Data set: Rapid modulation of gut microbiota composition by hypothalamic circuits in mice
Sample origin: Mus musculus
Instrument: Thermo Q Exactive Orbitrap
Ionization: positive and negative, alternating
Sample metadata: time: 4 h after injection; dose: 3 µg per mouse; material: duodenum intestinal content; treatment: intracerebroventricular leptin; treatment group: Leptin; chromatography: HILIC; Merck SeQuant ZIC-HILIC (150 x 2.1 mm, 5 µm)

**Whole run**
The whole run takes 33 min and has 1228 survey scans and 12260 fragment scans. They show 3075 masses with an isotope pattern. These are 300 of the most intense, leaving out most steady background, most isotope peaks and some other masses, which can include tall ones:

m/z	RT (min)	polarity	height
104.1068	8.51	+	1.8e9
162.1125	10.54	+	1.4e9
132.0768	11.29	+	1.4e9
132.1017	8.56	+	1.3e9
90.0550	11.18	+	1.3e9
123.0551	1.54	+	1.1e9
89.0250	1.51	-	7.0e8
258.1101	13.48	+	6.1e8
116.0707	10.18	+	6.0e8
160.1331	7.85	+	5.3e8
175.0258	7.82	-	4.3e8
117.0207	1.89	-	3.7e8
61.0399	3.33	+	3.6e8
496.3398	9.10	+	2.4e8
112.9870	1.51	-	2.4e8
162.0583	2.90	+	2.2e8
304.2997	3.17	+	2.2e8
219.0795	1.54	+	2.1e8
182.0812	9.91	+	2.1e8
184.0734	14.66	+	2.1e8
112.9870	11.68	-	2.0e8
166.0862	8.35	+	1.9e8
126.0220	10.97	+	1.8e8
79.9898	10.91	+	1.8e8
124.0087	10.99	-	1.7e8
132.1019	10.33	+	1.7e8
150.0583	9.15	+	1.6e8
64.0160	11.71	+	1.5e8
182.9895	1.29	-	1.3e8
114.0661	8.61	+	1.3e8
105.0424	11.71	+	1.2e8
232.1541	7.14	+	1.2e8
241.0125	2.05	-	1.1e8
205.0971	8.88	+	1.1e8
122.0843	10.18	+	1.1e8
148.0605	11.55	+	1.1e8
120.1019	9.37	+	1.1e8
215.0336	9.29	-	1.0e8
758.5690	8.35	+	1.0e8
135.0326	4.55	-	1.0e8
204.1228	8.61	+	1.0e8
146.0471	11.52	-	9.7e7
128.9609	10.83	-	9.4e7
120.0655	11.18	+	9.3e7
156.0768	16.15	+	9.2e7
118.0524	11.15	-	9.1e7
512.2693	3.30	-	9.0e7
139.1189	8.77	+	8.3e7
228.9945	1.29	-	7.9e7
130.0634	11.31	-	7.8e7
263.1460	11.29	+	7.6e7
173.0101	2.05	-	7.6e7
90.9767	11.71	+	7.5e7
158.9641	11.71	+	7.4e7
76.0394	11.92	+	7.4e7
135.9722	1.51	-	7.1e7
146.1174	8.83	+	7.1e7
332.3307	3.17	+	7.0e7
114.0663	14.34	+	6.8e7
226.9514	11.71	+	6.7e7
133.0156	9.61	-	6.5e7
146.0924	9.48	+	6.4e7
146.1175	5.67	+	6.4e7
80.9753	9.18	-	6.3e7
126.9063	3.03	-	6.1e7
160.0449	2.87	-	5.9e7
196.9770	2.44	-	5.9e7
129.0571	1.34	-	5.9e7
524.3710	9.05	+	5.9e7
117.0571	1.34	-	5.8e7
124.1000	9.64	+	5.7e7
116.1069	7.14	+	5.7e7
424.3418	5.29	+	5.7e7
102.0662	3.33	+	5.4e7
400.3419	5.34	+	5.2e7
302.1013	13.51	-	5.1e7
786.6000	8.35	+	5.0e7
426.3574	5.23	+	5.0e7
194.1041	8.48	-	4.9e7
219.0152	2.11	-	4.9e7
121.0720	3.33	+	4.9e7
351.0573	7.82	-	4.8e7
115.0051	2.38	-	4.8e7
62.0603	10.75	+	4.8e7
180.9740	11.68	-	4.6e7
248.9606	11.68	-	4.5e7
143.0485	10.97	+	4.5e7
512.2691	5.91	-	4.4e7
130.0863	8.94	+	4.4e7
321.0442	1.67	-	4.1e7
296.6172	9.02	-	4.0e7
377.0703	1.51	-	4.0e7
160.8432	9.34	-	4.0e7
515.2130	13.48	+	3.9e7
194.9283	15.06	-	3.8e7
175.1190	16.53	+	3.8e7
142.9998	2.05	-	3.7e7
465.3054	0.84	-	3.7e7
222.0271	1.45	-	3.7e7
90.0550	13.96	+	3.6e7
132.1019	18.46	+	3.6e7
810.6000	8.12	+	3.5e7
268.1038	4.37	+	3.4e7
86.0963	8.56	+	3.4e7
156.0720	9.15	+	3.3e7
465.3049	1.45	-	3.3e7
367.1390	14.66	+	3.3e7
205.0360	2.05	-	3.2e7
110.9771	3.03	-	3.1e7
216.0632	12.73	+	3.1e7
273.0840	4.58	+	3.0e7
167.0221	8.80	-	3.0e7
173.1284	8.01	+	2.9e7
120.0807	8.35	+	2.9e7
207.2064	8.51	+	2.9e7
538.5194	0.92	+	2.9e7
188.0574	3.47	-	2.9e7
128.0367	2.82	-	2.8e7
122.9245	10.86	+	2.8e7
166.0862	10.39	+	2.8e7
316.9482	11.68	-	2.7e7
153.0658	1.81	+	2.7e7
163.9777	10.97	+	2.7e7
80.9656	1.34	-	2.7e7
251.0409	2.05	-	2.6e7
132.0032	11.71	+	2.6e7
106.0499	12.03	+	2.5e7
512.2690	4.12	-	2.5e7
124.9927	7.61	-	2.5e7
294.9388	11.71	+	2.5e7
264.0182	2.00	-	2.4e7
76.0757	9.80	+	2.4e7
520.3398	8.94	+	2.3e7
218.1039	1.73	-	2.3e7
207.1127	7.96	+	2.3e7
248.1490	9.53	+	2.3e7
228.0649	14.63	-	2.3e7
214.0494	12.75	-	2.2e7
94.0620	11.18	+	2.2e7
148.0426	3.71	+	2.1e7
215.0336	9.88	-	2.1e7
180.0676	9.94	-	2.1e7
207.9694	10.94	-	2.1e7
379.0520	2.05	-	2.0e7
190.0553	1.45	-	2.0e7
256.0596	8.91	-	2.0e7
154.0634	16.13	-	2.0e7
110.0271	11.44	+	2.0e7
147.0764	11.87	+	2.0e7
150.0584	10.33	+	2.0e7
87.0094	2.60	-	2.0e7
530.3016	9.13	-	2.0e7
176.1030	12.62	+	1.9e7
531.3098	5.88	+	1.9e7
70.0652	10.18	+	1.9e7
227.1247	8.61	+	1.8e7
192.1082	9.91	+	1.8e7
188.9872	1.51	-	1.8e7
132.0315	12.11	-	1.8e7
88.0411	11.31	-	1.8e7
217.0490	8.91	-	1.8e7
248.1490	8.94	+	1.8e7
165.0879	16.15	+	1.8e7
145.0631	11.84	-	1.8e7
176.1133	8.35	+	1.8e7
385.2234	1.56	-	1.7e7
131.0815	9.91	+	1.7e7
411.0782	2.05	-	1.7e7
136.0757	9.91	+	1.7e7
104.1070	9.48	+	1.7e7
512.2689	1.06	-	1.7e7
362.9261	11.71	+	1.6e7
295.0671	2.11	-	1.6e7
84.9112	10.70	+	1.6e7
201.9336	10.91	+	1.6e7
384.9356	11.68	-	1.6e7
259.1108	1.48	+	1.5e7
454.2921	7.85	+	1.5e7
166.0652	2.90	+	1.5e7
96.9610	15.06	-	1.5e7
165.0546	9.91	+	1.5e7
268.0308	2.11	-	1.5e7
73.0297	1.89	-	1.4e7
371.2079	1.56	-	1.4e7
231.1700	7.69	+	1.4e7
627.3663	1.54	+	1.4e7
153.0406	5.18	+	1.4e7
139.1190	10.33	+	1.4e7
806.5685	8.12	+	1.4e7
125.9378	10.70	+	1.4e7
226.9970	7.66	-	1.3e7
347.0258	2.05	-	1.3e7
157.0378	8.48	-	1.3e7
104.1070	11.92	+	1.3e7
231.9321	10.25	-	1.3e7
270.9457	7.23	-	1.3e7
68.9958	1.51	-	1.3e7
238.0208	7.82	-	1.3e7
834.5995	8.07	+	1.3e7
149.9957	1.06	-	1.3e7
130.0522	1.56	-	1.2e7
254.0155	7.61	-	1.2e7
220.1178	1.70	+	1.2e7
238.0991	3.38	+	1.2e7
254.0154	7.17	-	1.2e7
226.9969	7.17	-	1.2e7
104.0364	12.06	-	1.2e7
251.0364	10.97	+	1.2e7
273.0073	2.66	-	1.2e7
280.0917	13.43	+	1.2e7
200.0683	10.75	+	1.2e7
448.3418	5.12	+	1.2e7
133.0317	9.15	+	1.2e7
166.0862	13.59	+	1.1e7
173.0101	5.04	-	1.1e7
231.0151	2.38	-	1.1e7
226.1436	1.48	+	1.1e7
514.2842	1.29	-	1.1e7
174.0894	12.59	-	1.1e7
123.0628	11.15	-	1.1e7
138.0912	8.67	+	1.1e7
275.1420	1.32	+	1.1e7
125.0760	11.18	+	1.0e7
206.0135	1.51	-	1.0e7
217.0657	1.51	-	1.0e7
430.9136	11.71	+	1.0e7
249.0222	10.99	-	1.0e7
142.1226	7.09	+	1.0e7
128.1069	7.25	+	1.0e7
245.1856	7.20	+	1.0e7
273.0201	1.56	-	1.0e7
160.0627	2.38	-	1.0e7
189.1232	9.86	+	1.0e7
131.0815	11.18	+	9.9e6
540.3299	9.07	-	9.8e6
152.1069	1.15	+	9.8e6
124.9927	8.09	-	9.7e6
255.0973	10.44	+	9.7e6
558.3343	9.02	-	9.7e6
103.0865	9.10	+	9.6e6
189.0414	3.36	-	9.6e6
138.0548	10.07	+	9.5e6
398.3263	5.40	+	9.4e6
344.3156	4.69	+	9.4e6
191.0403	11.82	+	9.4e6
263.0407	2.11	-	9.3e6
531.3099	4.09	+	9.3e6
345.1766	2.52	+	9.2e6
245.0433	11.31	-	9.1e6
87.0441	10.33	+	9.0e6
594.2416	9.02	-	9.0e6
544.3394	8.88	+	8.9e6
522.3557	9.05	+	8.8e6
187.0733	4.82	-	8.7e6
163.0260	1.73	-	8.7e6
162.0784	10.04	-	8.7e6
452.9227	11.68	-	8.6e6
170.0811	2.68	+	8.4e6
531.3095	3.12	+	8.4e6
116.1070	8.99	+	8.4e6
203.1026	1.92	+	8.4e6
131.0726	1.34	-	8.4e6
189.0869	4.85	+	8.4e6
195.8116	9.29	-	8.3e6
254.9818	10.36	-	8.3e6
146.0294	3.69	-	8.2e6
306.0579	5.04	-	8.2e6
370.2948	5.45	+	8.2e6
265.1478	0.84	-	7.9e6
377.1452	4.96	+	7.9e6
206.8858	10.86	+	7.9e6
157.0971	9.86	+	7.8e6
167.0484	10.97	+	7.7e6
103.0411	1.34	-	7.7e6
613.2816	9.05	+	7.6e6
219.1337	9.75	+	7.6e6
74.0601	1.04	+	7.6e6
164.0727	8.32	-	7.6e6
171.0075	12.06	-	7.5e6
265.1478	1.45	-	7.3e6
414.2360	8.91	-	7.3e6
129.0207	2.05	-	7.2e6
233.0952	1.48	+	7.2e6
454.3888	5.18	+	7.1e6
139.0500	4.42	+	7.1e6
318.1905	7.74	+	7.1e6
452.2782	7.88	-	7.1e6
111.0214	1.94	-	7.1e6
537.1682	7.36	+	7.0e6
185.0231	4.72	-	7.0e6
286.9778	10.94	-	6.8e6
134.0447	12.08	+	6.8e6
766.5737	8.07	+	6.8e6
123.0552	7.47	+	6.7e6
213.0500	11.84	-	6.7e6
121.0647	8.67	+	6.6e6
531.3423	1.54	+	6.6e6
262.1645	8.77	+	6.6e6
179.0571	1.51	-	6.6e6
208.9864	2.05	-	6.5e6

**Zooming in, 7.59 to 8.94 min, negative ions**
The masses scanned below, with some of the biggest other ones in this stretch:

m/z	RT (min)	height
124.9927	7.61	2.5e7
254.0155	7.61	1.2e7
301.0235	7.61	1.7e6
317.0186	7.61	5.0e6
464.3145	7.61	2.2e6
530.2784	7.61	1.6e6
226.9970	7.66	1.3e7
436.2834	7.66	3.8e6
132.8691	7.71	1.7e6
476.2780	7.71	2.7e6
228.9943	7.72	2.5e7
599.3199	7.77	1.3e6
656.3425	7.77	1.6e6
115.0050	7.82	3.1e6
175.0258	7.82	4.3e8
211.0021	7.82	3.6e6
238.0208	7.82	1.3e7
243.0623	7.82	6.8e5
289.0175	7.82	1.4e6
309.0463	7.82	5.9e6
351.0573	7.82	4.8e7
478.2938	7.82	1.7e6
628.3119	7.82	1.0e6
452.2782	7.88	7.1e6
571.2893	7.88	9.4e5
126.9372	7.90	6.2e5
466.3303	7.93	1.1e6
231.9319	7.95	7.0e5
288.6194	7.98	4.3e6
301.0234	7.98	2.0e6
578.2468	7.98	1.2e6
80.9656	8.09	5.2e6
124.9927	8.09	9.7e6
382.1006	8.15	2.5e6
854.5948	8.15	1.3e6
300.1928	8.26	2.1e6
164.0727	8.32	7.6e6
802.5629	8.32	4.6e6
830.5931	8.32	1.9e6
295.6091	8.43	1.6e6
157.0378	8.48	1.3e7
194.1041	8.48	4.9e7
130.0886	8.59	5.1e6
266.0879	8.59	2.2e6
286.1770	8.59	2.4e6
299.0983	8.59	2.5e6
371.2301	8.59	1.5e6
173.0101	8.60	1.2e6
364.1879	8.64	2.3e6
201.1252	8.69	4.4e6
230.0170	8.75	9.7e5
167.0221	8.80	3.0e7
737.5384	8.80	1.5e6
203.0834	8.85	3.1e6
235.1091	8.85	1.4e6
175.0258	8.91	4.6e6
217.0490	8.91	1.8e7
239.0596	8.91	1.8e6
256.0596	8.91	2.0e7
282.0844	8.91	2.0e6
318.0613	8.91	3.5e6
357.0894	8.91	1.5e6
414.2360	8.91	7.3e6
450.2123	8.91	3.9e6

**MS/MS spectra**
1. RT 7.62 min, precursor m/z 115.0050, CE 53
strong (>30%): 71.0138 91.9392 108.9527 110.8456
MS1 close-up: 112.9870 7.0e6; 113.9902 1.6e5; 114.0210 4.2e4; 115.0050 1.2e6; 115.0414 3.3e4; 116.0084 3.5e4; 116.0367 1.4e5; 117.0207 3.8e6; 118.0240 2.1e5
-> Reads as inorganic or metal-containing ion.

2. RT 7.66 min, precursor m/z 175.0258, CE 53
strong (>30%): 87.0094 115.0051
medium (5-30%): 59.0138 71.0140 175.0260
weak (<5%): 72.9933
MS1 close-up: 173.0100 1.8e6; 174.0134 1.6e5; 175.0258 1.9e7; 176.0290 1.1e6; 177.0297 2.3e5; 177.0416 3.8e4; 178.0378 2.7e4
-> Composition C6H7O6-; not identified further.
Assigned peaks:
- 59.0138: C2H3O2- (C4H4O4 lost)
- 71.0140: C3H3O2- (C3H4O4 lost)
- 72.9933: C2HO3- (C4H6O3 lost)
- 87.0094: C3H3O3- (C3H4O3 lost)
- 175.0260: C6H7O6- precursor

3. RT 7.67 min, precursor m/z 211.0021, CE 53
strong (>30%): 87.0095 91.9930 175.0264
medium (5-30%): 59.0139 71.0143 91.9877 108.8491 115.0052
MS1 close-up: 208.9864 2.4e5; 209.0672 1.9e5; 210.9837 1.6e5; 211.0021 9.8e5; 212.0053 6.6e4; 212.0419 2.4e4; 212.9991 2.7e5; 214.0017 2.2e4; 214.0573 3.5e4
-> Comes out with scan 2, and the two masses fit one molecule, C6H8O6, as [M-H]- there and [M+Cl]- here. So this ion is probably C6H8ClO6-.

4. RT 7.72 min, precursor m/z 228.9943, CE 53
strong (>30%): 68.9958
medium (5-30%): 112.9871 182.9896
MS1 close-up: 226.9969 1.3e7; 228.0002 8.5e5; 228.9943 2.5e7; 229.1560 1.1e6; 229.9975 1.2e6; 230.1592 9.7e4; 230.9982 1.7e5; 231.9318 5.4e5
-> Best ion formula, uncertain: C4H3F6O4-.
Assigned peaks:
- 68.9958: CF3- (C3H3F3O4 lost)
- 182.9896: C3HF6O2- (CH2O2 lost)

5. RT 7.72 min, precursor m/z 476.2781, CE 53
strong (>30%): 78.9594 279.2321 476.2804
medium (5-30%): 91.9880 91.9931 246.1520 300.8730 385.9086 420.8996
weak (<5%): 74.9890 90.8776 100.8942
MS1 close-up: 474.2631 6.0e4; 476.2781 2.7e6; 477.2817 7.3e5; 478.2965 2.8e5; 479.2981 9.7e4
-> Best ion formula, uncertain: C23H43NO7P-. A better scan would help confirm this.
Assigned peaks:
- 78.9594: O3P-
- 476.2804: C23H43NO7P- precursor

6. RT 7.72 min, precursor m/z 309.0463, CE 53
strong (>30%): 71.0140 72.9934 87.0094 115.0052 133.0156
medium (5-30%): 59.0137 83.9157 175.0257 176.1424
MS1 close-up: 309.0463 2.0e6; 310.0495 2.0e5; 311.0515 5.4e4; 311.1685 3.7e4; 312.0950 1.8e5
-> Ion C10H13O11-, likely [M-H]- of C10H14O11; structure open. A better scan would help confirm this.
Assigned peaks:
- 59.0137: C2H3O2-
- 71.0140: C3H3O2-
- 72.9934: C2HO3-
- 87.0094: C3H3O3-
- 175.0257: C6H7O6- (C4H6O5 lost)

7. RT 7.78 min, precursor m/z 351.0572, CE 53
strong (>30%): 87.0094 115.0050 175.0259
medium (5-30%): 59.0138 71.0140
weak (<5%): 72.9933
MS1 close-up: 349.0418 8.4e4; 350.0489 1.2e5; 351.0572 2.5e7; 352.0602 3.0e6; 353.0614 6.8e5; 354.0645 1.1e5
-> Composition C12H15O12-; not identified further.
Assigned peaks:
- 59.0138: C2H3O2-
- 71.0140: C3H3O2-
- 72.9933: C2HO3-
- 87.0094: C3H3O3-
- 175.0259: C6H7O6- (C6H8O6 lost)

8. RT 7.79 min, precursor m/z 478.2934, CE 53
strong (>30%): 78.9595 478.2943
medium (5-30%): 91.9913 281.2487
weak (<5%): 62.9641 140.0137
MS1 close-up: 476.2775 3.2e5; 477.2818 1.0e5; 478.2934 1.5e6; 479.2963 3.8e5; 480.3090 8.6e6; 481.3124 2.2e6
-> [M-H]- of LPE 18:1, C23H46NO7P (rule-based lipid annotation). The chain is known only by its carbons and double bonds.
Assigned peaks:
- 78.9595: O3P-
- 281.2487: C18H33O2- (C5H12NO5P lost)
- 478.2943: C23H45NO7P- precursor

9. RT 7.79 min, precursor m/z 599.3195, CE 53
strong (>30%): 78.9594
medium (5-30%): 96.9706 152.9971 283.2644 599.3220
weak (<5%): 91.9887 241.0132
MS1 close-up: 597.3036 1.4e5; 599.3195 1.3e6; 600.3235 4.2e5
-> Fragments are those of a lysophosphatidylinositol. Mass fits LPI 18:0, C27H53O12P, as [M-H]-. Branching and the place of the chain on the backbone are not determined.
Assigned peaks:
- 78.9594: O3P-
- 96.9706: H2O4P-
- 283.2644: C18H35O2-
- 599.3220: C27H52O12P- precursor

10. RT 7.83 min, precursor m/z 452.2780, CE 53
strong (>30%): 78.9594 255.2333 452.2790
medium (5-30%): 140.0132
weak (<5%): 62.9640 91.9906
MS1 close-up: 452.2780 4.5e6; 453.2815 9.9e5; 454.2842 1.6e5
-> [M-H]- of LPE 16:0, C21H44NO7P (rule-based lipid annotation). Branching and the place of the chain on the backbone are not determined.
Assigned peaks:
- 78.9594: O3P-
- 255.2333: C16H31O2- (C5H12NO5P lost)
- 452.2790: C21H43NO7P- precursor

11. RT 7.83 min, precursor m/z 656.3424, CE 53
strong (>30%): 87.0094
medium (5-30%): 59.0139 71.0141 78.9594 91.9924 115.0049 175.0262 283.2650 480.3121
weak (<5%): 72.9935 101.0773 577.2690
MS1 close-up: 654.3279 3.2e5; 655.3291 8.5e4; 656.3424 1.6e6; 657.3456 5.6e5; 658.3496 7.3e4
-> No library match. Formula: undetermined. Losses from the precursor: C6H8O6 to 480.3121. Low-mass fragments fit 71.0141 C3H3O2-, 59.0139 C2H3O2-.

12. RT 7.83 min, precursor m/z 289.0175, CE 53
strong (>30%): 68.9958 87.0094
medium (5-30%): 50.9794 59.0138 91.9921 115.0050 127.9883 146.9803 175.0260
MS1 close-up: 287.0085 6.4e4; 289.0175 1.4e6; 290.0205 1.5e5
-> Elutes with scan 2, and together they fit one molecule, C6H8O6, as [M-H]- there and [M+CF3COO]- here. Likely Ascorbic acid, O=C1OC(C(O)CO)C(O)=C1O or a close isomer (C6H8O6, [M+CF3COO]-). This ion alone may not settle the call.
Assigned peaks:
- 59.0138: C2H3O2-
- 68.9958: CF3-
- 87.0094: C3H3O3-

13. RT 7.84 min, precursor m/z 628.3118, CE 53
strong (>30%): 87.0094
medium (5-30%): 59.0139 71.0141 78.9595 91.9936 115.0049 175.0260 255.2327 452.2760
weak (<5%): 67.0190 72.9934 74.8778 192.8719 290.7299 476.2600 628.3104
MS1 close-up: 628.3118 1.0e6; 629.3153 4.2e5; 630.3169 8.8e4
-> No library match. Formula: undetermined. Low-mass fragments fit 71.0141 C3H3O2-, 59.0139 C2H3O2-.

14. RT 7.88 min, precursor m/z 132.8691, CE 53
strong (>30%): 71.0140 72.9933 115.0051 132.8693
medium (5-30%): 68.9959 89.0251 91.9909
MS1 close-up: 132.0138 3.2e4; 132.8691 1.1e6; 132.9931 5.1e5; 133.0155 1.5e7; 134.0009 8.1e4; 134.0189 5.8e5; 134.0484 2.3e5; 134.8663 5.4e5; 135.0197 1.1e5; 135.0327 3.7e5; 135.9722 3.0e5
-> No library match. Formula: undetermined. The spectrum may be mixed.

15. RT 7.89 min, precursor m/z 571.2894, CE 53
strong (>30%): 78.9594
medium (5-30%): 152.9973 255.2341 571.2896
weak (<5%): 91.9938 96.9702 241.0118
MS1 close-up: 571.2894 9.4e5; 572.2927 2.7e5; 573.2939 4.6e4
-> Tentatively the lipid LPI 16:0 (C25H49O12P, [M-H]-).
Assigned peaks:
- 78.9594: O3P-
- 96.9702: H2O4P-
- 255.2341: C16H31O2-
- 571.2896: C25H48O12P- precursor

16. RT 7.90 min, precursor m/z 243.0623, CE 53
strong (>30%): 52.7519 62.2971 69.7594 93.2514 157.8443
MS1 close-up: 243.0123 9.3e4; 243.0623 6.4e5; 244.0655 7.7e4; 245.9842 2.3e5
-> Composition C9H11N2O6-; not identified further. A better scan would help confirm this. Much of the strong signal is not assigned to this ion.

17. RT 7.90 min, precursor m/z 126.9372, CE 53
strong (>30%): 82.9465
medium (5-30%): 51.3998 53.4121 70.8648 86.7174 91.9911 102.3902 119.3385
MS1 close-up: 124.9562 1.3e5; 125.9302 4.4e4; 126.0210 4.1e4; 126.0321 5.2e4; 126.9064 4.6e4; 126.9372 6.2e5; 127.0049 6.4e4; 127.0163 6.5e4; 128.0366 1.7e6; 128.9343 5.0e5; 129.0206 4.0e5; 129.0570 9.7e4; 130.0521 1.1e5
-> Reads as inorganic or metal-containing ion. A better scan would help confirm this.

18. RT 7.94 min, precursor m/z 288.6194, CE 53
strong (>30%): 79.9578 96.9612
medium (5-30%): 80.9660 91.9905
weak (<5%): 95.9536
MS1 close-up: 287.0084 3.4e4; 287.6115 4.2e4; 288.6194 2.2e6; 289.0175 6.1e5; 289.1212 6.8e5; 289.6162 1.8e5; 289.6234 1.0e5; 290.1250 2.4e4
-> Reads as multiply charged ion. This ion alone may not settle the call.

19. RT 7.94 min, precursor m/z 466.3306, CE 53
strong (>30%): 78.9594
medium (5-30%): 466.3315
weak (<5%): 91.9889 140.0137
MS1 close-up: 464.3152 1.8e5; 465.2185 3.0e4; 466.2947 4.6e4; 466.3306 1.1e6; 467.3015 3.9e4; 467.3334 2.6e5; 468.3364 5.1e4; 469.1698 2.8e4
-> Tentatively the lipid LPE O-18:0 (C23H50NO6P, [M-H]-).
Assigned peaks:
- 78.9594: O3P-
- 466.3315: C23H49NO6P- precursor

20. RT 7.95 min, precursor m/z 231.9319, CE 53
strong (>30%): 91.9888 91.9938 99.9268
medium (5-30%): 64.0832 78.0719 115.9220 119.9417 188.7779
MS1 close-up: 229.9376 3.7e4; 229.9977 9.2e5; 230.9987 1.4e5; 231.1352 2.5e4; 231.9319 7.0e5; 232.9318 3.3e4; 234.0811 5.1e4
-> Reads as inorganic or metal-containing ion. A better scan would help confirm this.

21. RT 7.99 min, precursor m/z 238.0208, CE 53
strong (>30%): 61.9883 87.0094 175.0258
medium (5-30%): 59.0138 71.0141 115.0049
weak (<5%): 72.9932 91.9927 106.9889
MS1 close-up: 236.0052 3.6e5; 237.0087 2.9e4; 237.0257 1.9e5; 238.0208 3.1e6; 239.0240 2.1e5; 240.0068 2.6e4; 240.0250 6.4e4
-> Appears at about the same time as scan 12, and together they fit one molecule, C6H8O6, as [M+CF3COO]- there and [M+NO3]- here. So this ion is probably C6H8NO9-.
Assigned peaks:
- 59.0138: C2H3O2- (C4H5NO7 lost)
- 71.0141: C3H3O2- (C3H5NO7 lost)
- 87.0094: C3H3O3- (C3H5NO6 lost)

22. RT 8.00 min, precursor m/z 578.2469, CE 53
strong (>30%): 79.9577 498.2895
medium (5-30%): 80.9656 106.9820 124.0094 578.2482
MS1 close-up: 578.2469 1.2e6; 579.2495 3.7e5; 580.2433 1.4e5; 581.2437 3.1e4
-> Likely Taurochenodeoxycholic acid 3-sulfate, CC(CCC(=O)NCCS(=O)(=O)O)C1CCC2C3C(O)CC4CC(OS(=O)(=O)O)CCC4(C)C3CCC12C or a close isomer (C26H45NO9S2, [M-H]-).
Candidates for C26H45NO9S2 [M-H]-, with the chance of each:
- Taurochenodeoxycholic acid 3-sulfate, CC(CCC(=O)NCCS(=O)(=O)O)C1CCC2C3C(O)CC4CC(OS(=O)(=O)O)CCC4(C)C3CCC12C 0.19
- Taurochenodeoxycholic acid 7-sulfate, CC(CCC(=O)NCCS(=O)(=O)O)C1CCC2C3C(OS(=O)(=O)O)CC4CC(O)CCC4(C)C3CCC12C 0.18
- taurodeoxycholic acid 3-sulfate, CC(CCC(=O)NCCS(=O)(=O)O)C1CCC2C3CCC4CC(OS(=O)(=O)O)CCC4(C)C3CC(O)C12C 0.11
- not listed 0.52
Assigned peaks:
- 80.9656: HO3S-
- 498.2895: C26H44NO6S- (SO3 lost)
- 578.2482: C26H44NO9S2- precursor

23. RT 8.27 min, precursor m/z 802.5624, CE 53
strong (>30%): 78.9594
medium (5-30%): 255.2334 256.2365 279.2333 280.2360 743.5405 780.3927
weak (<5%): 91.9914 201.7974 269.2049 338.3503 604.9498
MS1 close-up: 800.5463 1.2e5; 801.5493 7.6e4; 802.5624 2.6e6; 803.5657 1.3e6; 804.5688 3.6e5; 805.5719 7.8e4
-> Ion C43H81NO10P-, likely [M+HCOO]- of C42H80NO8P; structure open. A better scan would help confirm this.
Assigned peaks:
- 78.9594: O3P-
- 255.2334: C16H31O2-
- 279.2333: C18H31O2-

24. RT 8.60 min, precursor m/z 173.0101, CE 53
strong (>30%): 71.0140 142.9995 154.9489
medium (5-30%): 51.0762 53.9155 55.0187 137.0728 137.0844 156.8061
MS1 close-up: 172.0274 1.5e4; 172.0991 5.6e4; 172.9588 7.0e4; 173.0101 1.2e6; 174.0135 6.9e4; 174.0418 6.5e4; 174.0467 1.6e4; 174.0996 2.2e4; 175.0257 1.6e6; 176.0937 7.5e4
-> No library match. Formula: undetermined. Losses from the precursor: CH2O to 142.9995. Low-mass fragments fit 71.0140 C3H3O2-, 55.0187 C3H3O-.

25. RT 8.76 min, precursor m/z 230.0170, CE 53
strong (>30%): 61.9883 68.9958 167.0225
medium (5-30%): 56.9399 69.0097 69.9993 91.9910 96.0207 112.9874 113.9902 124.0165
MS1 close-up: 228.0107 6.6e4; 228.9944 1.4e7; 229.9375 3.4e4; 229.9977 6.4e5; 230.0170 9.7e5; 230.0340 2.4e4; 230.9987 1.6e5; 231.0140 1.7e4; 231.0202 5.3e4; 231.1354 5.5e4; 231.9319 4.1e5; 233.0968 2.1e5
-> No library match. Formula: undetermined. Low-mass fragments fit 96.0207 C3H2N3O-, 69.0097 C2HN2O-.

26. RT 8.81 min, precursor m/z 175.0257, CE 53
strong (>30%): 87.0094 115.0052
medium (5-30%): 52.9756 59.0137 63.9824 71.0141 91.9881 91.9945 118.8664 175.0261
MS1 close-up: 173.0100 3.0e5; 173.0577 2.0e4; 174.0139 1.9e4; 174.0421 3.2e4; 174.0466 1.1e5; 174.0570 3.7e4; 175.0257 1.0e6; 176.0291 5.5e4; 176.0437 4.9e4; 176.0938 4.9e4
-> Possibly a dimer of the ion at 87.0094. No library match. Formula: undetermined. Losses from the precursor: C2H4O2 to 115.0052. Low-mass fragments fit 71.0141 C3H3O2-, 59.0137 C2H3O2-.

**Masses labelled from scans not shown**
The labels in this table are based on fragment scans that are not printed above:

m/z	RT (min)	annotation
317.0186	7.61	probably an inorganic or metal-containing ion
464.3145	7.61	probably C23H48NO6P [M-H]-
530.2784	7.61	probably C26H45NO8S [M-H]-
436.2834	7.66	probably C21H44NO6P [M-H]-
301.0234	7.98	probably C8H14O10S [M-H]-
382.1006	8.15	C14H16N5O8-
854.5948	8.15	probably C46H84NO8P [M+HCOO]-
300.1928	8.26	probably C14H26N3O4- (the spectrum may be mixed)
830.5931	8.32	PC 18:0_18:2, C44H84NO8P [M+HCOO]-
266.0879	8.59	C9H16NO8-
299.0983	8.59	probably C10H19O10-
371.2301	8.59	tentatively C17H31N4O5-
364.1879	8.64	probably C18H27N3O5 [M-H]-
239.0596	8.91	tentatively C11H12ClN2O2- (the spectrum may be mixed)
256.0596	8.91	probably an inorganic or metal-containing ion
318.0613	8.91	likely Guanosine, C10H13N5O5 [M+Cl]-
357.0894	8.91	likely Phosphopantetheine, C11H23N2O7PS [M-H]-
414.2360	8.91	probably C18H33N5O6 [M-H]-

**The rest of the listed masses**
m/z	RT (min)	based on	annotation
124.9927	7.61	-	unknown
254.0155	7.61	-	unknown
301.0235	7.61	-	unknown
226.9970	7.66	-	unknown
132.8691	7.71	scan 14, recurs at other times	unknown (perhaps background, or a peak's tail)
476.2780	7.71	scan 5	tentatively C23H43NO7P-
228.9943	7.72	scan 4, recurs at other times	tentatively C4H3F6O4- (perhaps background, or a peak's tail)
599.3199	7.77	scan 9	LPI 18:0, C27H53O12P [M-H]-
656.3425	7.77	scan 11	unknown
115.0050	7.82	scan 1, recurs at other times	probably an inorganic or metal-containing ion (perhaps background, or a peak's tail)
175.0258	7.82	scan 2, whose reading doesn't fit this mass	unknown
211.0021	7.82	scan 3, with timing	probably [M+Cl]- of the molecule that gives 289.0175 (likely Ascorbic acid or an isomer)
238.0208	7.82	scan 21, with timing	probably [M+NO3]- of the molecule that gives 289.0175 (likely Ascorbic acid or an isomer)
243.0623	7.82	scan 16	probably C9H11N2O6- (the spectrum may be mixed)
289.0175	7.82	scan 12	likely Ascorbic acid or an isomer, C6H8O6 [M+CF3COO]-
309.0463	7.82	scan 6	probably C10H14O11 [M-H]-
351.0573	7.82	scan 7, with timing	probably [2M-H]- of the molecule that gives 289.0175 (likely Ascorbic acid or an isomer)
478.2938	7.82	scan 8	LPE 18:1, C23H46NO7P [M-H]-
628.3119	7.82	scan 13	unknown
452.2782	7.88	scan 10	LPE 16:0, C21H44NO7P [M-H]-
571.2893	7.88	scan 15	tentatively LPI 16:0, C25H49O12P [M-H]-
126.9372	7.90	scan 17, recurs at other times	probably an inorganic or metal-containing ion (perhaps background, or a peak's tail)
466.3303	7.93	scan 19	tentatively LPE O-18:0, C23H50NO6P [M-H]-
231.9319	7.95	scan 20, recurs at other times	probably an inorganic or metal-containing ion (perhaps background, or a peak's tail)
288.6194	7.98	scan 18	probably a multiply charged ion
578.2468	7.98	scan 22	likely Taurochenodeoxycholic acid 3-sulfate or an isomer, C26H45NO9S2 [M-H]-
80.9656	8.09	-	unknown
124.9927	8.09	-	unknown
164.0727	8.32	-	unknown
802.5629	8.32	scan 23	probably C42H80NO8P [M+HCOO]-
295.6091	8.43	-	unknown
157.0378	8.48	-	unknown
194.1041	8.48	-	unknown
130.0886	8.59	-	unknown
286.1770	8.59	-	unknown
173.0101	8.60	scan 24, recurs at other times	unknown (perhaps background, or a peak's tail)
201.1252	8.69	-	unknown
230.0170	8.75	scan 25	unknown
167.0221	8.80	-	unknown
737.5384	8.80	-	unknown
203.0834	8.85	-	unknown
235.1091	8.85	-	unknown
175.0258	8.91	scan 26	unknown
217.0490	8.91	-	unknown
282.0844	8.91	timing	probably [M-H]- of the molecule that gives 318.0613 (likely Guanosine)
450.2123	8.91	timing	probably [M+Cl]- of the molecule that gives 414.2360 (C18H33N5O6)

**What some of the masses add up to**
- At 7.82 min, 4 masses probably come from one molecule, likely Ascorbic acid or an isomer (C6H8O6): 289.0175 [M+CF3COO]-, 211.0021 [M+Cl]-, 238.0208 [M+NO3]- and 351.0573 [2M-H]-.
- At 8.91 min, 2 masses probably come from one molecule, likely Guanosine (C10H13N5O5): 318.0613 [M+Cl]- and 282.0844 [M-H]-.
- At 8.91 min, 2 masses probably come from one molecule, C18H33N5O6: 414.2360 [M-H]- and 450.2123 [M+Cl]-.